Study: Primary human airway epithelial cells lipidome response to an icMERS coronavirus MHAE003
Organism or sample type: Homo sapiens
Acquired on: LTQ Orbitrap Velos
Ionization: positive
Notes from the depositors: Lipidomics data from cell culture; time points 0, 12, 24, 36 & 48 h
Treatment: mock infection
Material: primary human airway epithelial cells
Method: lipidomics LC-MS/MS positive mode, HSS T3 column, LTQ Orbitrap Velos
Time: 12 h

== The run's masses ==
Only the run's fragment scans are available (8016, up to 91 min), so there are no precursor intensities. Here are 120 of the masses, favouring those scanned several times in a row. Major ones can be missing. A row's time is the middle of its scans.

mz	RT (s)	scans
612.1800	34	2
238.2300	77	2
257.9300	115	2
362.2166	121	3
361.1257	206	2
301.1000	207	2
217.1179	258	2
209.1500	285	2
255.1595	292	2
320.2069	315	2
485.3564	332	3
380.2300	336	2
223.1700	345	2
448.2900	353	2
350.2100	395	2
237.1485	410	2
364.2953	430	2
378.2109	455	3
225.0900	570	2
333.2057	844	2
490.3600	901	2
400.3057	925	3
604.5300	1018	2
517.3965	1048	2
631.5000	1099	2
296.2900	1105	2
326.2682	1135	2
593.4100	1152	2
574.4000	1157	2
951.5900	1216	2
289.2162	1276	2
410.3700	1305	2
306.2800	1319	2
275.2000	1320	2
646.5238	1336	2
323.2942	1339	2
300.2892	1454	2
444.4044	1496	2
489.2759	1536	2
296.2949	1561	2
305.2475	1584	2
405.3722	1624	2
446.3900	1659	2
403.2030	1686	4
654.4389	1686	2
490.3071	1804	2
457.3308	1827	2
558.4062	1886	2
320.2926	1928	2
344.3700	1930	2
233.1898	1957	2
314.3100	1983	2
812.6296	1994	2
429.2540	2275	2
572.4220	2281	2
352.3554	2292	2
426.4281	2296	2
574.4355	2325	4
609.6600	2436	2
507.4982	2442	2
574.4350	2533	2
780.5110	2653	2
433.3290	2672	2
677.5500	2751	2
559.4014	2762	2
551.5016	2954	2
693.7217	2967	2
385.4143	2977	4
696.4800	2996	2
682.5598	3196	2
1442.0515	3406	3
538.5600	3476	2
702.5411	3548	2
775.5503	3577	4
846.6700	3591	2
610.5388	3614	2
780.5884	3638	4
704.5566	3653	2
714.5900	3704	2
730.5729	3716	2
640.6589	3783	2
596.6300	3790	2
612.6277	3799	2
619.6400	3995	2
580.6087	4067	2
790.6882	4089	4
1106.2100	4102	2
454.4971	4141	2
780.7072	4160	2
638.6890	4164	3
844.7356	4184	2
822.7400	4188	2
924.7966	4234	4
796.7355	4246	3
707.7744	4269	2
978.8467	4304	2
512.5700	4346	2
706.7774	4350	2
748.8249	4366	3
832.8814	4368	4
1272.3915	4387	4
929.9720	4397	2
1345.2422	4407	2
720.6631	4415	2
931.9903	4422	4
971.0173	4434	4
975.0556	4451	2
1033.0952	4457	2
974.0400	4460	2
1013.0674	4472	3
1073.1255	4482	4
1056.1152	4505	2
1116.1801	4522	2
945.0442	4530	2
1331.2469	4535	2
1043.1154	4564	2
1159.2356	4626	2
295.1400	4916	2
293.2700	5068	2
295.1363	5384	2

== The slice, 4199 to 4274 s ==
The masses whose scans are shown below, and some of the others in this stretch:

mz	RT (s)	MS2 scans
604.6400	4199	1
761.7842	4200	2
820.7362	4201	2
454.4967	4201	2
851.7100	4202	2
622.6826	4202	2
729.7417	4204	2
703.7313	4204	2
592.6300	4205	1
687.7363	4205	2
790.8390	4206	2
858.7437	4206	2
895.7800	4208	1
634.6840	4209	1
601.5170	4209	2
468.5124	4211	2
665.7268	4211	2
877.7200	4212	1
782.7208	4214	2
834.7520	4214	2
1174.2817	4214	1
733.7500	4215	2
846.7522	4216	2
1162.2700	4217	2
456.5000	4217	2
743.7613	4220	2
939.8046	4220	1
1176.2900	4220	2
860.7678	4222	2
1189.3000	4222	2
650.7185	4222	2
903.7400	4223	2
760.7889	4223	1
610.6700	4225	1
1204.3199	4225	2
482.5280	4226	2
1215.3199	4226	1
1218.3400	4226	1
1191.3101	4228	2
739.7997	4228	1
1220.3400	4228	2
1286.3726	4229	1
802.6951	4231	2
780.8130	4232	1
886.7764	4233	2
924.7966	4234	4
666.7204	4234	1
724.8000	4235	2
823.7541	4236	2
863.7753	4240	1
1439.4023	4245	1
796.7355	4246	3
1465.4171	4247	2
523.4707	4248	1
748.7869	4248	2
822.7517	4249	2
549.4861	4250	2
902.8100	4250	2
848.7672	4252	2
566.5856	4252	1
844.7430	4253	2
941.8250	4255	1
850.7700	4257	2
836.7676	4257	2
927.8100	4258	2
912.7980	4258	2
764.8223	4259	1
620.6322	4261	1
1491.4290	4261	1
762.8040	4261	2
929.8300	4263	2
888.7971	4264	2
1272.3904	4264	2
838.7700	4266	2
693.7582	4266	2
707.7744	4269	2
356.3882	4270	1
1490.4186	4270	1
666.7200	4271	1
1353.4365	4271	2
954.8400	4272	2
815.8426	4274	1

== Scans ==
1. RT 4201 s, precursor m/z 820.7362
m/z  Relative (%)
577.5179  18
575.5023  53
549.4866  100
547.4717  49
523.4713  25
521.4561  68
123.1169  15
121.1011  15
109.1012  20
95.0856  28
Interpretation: triacylglycerol; TG 48:2; C51H94O6; [M+NH4]+.
Assigned peaks:
m/z 95.0856 C7H11+
m/z 109.1012 C8H13+
m/z 121.1011 C9H13+
m/z 123.1169 C9H15+
m/z 521.4561 C33H61O4+
m/z 523.4713 C33H63O4+
m/z 547.4717 C35H63O4+
m/z 549.4866 C35H65O4+
m/z 575.5023 C37H67O4+
m/z 577.5179 C37H69O4+

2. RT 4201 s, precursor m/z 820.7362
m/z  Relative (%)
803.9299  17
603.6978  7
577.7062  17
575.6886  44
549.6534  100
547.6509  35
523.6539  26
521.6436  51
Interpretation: Ion formula C51H98NO6+; adduct and structure open. A better scan would help confirm this.

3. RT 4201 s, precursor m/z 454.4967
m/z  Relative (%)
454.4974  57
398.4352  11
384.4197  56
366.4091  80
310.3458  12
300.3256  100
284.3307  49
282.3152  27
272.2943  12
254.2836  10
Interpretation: Ion formula C30H64NO+; adduct and structure open.
Assigned peaks:
m/z 254.2836 C17H36N+
m/z 272.2943 C17H38NO+
m/z 282.3152 C19H40N+
m/z 284.3307 C19H42N+
m/z 300.3256 C19H42NO+
m/z 310.3458 C21H44N+
m/z 366.4091 C25H52N+
m/z 384.4197 C25H54NO+
m/z 398.4352 C26H56NO+
m/z 454.4974 precursor

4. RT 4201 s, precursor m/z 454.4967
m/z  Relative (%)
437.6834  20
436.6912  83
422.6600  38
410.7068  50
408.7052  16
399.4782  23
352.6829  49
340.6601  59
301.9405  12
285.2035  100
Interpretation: Ion formula C30H64NO+; adduct and structure open. A better scan would help confirm this.

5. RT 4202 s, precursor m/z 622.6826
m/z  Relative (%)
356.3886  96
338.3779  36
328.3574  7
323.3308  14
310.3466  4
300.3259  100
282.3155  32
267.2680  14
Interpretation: Likely inorganic or metal-containing ion. A better scan would help confirm this.

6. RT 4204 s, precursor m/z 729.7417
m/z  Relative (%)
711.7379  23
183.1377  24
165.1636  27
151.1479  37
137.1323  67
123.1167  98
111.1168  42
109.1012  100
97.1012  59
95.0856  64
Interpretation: Small ions: 165.1636 C12H21+, 151.1479 C11H19+, 137.1323 C10H17+, 123.1167 C9H15+, 111.1168 C8H15+, 109.1012 C8H13+, 97.1012 C7H13+, 95.0856 C7H11+. Ranked ion formulas (unconfirmed): C50H97O2+, score 0.33. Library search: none.

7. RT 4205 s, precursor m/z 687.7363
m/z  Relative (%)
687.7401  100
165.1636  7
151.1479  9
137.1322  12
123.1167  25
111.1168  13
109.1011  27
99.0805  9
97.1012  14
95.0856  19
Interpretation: Small ions: 165.1636 C12H21+, 151.1479 C11H19+, 137.1322 C10H17+, 123.1167 C9H15+, 111.1168 C8H15+, 109.1011 C8H13+, 97.1012 C7H13+, 95.0856 C7H11+. Ranked ion formulas (unconfirmed): C48H95O+, score 0.41. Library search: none.

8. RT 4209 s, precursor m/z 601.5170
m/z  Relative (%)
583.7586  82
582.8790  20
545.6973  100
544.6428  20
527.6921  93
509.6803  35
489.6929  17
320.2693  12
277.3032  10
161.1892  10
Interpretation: Tentative composition C39H69O4+. A better scan would help confirm this.

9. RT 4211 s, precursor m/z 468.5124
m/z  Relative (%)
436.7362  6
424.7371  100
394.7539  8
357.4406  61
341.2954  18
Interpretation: Tentative composition C31H66NO+.

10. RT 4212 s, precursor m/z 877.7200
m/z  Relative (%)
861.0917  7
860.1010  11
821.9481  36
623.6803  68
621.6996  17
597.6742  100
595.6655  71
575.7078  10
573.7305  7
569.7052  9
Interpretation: Ion formula C55H98NaO6+; adduct and structure open. A better scan would help confirm this.

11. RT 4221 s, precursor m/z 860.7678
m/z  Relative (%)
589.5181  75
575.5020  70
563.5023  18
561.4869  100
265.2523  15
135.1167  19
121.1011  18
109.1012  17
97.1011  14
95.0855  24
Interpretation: Level 3: TG 51:3 | C54H98O6 | [M+NH4]+.
Assigned peaks:
m/z 95.0855 C7H11+
m/z 97.1011 C7H13+
m/z 109.1012 C8H13+
m/z 121.1011 C9H13+
m/z 135.1167 C10H15+
m/z 265.2523 C18H33O+
m/z 561.4869 C36H65O4+
m/z 563.5023 C36H67O4+
m/z 575.5020 C37H67O4+
m/z 589.5181 C38H69O4+

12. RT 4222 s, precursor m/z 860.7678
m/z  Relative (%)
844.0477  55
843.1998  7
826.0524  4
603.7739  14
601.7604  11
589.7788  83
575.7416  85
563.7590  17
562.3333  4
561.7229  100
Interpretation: Ion formula C54H102NO6+; adduct and structure open. A better scan would help confirm this.

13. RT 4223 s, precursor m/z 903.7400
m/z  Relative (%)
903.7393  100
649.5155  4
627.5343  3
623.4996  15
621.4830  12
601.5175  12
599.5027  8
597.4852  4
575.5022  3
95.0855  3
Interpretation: C57H100NaO6+; most likely C57H100O6 as [M+Na]+. No structure assigned.
Assigned peaks:
m/z 95.0855 C7H11+
m/z 621.4830 C39H66NaO4+
m/z 903.7393 precursor

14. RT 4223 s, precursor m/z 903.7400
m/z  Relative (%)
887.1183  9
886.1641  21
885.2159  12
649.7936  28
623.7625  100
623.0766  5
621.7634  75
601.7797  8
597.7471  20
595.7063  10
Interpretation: Ion formula C57H100NaO6+; adduct and structure open. A better scan would help confirm this.

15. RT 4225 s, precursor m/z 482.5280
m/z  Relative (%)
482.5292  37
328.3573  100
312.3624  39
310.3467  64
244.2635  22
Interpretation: Ion formula C32H68NO+; adduct and structure open. Class: Organonitrogen compounds.
Assigned peaks:
m/z 244.2635 C15H34NO+
m/z 310.3467 C21H44N+
m/z 312.3624 C21H46N+
m/z 328.3573 C21H46NO+
m/z 482.5292 precursor

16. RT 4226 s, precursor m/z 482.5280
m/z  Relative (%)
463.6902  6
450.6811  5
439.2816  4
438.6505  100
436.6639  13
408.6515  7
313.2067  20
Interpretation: Ion formula C32H68NO+; adduct and structure open. A better scan would help confirm this.

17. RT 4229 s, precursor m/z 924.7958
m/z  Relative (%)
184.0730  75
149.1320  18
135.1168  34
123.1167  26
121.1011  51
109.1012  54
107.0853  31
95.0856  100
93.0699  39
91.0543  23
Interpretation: Small ions: 149.1320 C11H17+, 135.1168 C10H15+, 123.1167 C9H15+, 121.1011 C9H13+, 109.1012 C8H13+, 107.0853 C8H11+, 95.0856 C7H11+, 93.0699 C7H9+, 91.0543 C7H7+. No formula scored well. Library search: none.

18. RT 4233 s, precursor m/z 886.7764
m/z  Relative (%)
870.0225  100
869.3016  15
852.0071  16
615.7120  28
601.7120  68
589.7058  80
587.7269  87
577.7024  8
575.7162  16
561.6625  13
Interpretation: Tentative composition C56H104NO6+. A better scan would help confirm this.

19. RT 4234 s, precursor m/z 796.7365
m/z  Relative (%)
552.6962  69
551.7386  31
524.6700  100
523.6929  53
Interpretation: Tentative composition C49H98NO6+.

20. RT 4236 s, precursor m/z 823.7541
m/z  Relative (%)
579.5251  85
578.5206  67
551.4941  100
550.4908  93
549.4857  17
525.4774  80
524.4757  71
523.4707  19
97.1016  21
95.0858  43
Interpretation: Small ions: 97.1016 C7H13+, 95.0858 C7H11+. No formula scored well. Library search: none.

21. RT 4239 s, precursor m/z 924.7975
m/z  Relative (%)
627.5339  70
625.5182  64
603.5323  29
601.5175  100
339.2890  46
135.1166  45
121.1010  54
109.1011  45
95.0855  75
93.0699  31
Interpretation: Lipid: TG 56:6 (C59H102O6, [M+NH4]+).
Assigned peaks:
m/z 93.0699 C7H9+
m/z 95.0855 C7H11+
m/z 109.1011 C8H13+
m/z 121.1010 C9H13+
m/z 135.1166 C10H15+
m/z 339.2890 C21H39O3+
m/z 601.5175 C39H69O4+
m/z 603.5323 C39H71O4+
m/z 625.5182 C41H69O4+
m/z 627.5339 C41H71O4+

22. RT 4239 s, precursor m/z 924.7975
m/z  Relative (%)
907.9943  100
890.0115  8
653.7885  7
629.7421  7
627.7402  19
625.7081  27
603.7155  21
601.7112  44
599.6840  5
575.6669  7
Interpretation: Tentative composition C59H106NO6+.

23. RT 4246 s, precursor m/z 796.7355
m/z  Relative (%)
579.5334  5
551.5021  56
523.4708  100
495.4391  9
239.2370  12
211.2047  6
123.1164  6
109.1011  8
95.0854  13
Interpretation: [M+NH4]+ of TG 46:0, C49H94O6 (rule-based lipid annotation).
Assigned peaks:
m/z 95.0854 C7H11+
m/z 109.1011 C8H13+
m/z 123.1164 C9H15+
m/z 211.2047 C14H27O+
m/z 239.2370 C16H31O+
m/z 495.4391 C31H59O4+
m/z 523.4708 C33H63O4+
m/z 551.5021 C35H67O4+
m/z 579.5334 C37H71O4+

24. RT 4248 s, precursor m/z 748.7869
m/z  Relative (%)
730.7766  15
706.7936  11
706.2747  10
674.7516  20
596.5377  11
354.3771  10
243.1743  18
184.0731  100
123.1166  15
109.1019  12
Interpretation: Losses from the precursor: H2O to 730.7766. Small ions: 123.1166 C9H15+, 109.1019 C8H13+. No formula scored well. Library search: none.

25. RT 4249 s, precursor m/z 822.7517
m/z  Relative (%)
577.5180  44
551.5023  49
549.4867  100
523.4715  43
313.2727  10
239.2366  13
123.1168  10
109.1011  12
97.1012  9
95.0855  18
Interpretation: Level 3: TG 48:1 | C51H96O6 | [M+NH4]+.
Assigned peaks:
m/z 95.0855 C7H11+
m/z 97.1012 C7H13+
m/z 109.1011 C8H13+
m/z 123.1168 C9H15+
m/z 239.2366 C16H31O+
m/z 313.2727 C19H37O3+
m/z 523.4715 C33H63O4+
m/z 549.4867 C35H65O4+
m/z 551.5023 C35H67O4+
m/z 577.5180 C37H69O4+

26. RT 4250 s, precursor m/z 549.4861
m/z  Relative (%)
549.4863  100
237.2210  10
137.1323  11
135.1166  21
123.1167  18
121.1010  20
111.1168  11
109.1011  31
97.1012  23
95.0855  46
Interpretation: C35H65O4+; most likely C35H66O5 as [M+H-H2O]+. No structure assigned. Class: Glycerolipids.
Assigned peaks:
m/z 95.0855 C7H11+
m/z 97.1012 C7H13+
m/z 109.1011 C8H13+
m/z 111.1168 C8H15+
m/z 121.1010 C9H13+
m/z 123.1167 C9H15+
m/z 135.1166 C10H15+
m/z 137.1323 C10H17+
m/z 237.2210 C16H29O+
m/z 549.4863 precursor

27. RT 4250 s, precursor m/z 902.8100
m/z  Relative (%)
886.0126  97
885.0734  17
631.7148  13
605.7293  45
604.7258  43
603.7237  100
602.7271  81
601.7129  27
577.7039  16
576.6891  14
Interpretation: Tentative composition C57H108NO6+.

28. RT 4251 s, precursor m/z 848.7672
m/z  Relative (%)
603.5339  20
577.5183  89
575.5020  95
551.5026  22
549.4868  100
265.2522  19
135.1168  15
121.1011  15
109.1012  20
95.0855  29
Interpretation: Level 3: TG 50:2 | C53H98O6 | [M+NH4]+.
Assigned peaks:
m/z 95.0855 C7H11+
m/z 109.1012 C8H13+
m/z 121.1011 C9H13+
m/z 135.1168 C10H15+
m/z 265.2522 C18H33O+
m/z 549.4868 C35H65O4+
m/z 551.5026 C35H67O4+
m/z 575.5020 C37H67O4+
m/z 577.5183 C37H69O4+
m/z 603.5339 C39H71O4+

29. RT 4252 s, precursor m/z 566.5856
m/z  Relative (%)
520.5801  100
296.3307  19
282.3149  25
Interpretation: C37H76NO2+; most likely C37H75NO2 as [M+H]+. No structure assigned. Class: Carboxylic acids and derivatives.
Ranked candidates for C37H75NO2 [M+H]+:
CCCCCCCCCCCCCCCCCCNC(CCCCCCCCCCCCCCCCC)C(=O)O (in silico) 0.09
CCCCCCCCCCCCCCCCCCC(NCCCCCCCCCCCCCCCCC)C(=O)O (in silico) 0.06
CCCCCCCCCCCCCCCCCCCC(NCCCCCCCCCCCCCCCC)C(=O)O (in silico) 0.03
not listed 0.82
Assigned peaks:
m/z 282.3149 C19H40N+
m/z 296.3307 C20H42N+
m/z 520.5801 C36H74N+

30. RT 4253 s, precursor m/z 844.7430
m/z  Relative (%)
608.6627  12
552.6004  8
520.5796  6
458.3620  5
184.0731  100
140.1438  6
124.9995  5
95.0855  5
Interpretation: Small ions: 140.1438 C9H18N+, 95.0855 C7H11+. No formula scored well. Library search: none.

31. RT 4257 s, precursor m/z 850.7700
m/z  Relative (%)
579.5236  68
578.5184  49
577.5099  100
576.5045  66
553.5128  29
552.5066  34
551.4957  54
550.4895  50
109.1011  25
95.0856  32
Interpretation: Tentative composition C53H102NO6+. What was isolated is the M+2 isotope of that ion.

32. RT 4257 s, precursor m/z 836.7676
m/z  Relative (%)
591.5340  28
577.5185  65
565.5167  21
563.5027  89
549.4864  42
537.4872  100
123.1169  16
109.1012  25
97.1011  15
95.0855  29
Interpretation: Level 3: TG 49:1 | C52H98O6 | [M+NH4]+.
Assigned peaks:
m/z 95.0855 C7H11+
m/z 97.1011 C7H13+
m/z 109.1012 C8H13+
m/z 123.1169 C9H15+
m/z 537.4872 C34H65O4+
m/z 549.4864 C35H65O4+
m/z 563.5027 C36H67O4+
m/z 565.5167 C36H69O4+
m/z 577.5185 C37H69O4+
m/z 591.5340 C38H71O4+

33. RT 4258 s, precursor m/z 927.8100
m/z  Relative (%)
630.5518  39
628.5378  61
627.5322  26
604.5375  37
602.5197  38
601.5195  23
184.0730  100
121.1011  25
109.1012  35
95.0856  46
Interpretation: Small ions: 121.1011 C9H13+, 109.1012 C8H13+, 95.0856 C7H11+. No formula scored well. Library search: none. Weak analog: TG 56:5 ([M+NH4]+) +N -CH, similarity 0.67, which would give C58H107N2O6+.

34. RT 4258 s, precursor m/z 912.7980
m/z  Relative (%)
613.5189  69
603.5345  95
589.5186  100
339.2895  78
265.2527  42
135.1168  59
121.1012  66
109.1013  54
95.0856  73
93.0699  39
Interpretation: Lipid: TG 55:5 (C58H102O6, [M+NH4]+).
Assigned peaks:
m/z 93.0699 C7H9+
m/z 95.0856 C7H11+
m/z 109.1013 C8H13+
m/z 121.1012 C9H13+
m/z 135.1168 C10H15+
m/z 265.2527 C18H33O+
m/z 339.2895 C21H39O3+
m/z 589.5186 C38H69O4+
m/z 603.5345 C39H71O4+
m/z 613.5189 C40H69O4+

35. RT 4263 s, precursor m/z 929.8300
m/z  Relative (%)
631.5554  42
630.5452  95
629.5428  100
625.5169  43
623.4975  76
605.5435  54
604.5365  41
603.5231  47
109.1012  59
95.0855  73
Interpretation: Small ions: 109.1012 C8H13+, 95.0855 C7H11+. No formula scored well. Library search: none.

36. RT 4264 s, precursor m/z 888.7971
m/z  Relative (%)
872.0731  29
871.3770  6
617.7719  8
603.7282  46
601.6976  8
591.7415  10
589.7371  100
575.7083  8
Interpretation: Ion formula C56H106NO6+; adduct and structure open. A better scan would help confirm this. Much of the strong signal is not assigned to this ion.

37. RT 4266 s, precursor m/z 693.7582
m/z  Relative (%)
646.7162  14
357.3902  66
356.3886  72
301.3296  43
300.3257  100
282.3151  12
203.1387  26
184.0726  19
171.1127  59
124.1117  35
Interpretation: Small ions: 124.1117 C8H14N+. No formula scored well. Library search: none.

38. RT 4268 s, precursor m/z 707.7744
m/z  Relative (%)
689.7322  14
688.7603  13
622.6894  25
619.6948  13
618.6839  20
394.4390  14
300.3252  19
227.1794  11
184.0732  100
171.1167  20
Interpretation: Small ions: 171.1167 C13H15+. No formula scored well. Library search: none.

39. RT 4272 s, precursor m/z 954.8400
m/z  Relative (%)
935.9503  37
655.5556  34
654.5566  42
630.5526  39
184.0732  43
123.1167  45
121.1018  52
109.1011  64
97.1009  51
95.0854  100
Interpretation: Small ions: 123.1167 C9H15+, 121.1018 C9H13+, 109.1011 C8H13+, 97.1009 C7H13+, 95.0854 C7H11+. No formula scored well. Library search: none.

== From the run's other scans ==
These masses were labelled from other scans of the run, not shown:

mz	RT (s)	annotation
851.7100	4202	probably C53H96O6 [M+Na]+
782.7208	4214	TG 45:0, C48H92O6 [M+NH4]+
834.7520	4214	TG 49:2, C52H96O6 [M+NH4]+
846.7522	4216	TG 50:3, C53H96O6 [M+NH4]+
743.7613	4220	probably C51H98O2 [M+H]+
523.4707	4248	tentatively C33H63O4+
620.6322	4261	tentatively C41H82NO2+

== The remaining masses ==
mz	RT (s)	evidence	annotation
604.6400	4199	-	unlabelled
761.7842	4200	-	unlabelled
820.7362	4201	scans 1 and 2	TG 48:2, C51H94O6 [M+NH4]+
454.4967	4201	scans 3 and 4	C30H64NO+
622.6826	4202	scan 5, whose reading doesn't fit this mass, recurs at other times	unlabelled (perhaps background, or a peak's tail)
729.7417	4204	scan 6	unlabelled
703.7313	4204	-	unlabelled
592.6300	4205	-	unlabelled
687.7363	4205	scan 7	unlabelled
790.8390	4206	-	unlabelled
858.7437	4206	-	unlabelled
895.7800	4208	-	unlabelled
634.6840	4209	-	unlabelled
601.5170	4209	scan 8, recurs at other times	tentatively C39H69O4+ (perhaps background, or a peak's tail)
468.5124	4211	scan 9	tentatively C31H66NO+
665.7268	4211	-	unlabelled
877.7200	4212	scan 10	probably C55H98NaO6+
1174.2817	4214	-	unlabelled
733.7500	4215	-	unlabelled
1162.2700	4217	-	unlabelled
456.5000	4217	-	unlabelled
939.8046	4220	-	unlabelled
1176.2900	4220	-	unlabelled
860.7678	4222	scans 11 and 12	TG 51:3, C54H98O6 [M+NH4]+
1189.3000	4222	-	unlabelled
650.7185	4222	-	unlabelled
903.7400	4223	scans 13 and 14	probably C57H100O6 [M+Na]+
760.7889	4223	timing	probably [M+NH4]+ of the molecule that gives 743.7613 (C51H98O2)
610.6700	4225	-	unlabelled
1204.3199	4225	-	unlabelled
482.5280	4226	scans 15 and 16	C32H68NO+
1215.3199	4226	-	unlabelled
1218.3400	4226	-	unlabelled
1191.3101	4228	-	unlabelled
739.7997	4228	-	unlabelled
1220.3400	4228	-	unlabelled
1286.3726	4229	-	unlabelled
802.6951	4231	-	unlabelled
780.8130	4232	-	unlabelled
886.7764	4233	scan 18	tentatively C56H104NO6+
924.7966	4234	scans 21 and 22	TG 56:6, C59H102O6 [M+NH4]+
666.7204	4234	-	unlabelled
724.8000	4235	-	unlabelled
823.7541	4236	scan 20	unlabelled
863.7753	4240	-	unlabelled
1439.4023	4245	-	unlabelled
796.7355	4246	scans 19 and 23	TG 46:0, C49H94O6 [M+NH4]+
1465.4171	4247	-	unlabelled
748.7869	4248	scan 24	unlabelled
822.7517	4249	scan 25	TG 48:1, C51H96O6 [M+NH4]+
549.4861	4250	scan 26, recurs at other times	probably C35H66O5 [M+H-H2O]+ (perhaps background, or a peak's tail)
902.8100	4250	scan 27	tentatively C57H108NO6+
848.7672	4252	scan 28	TG 50:2, C53H98O6 [M+NH4]+
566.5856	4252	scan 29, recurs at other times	probably C37H75NO2 [M+H]+ (perhaps background, or a peak's tail)
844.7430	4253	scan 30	unlabelled
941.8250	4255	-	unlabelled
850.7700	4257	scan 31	perhaps an isotope peak of C53H102NO6+
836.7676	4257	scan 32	TG 49:1, C52H98O6 [M+NH4]+
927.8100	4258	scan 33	unlabelled
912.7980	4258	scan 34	TG 55:5, C58H102O6 [M+NH4]+
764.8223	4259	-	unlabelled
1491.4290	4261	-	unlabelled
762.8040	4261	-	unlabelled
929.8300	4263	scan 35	unlabelled
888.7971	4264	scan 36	probably C56H106NO6+ (the spectrum may be mixed)
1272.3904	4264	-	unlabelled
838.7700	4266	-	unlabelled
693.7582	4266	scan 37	unlabelled
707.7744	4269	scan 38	unlabelled
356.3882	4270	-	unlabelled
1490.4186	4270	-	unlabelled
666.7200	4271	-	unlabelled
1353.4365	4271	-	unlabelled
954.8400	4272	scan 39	unlabelled
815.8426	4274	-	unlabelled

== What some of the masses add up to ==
- At 4220 s, 2 masses probably come from one molecule, C51H98O2: 743.7613 [M+H]+ and 760.7889 [M+NH4]+.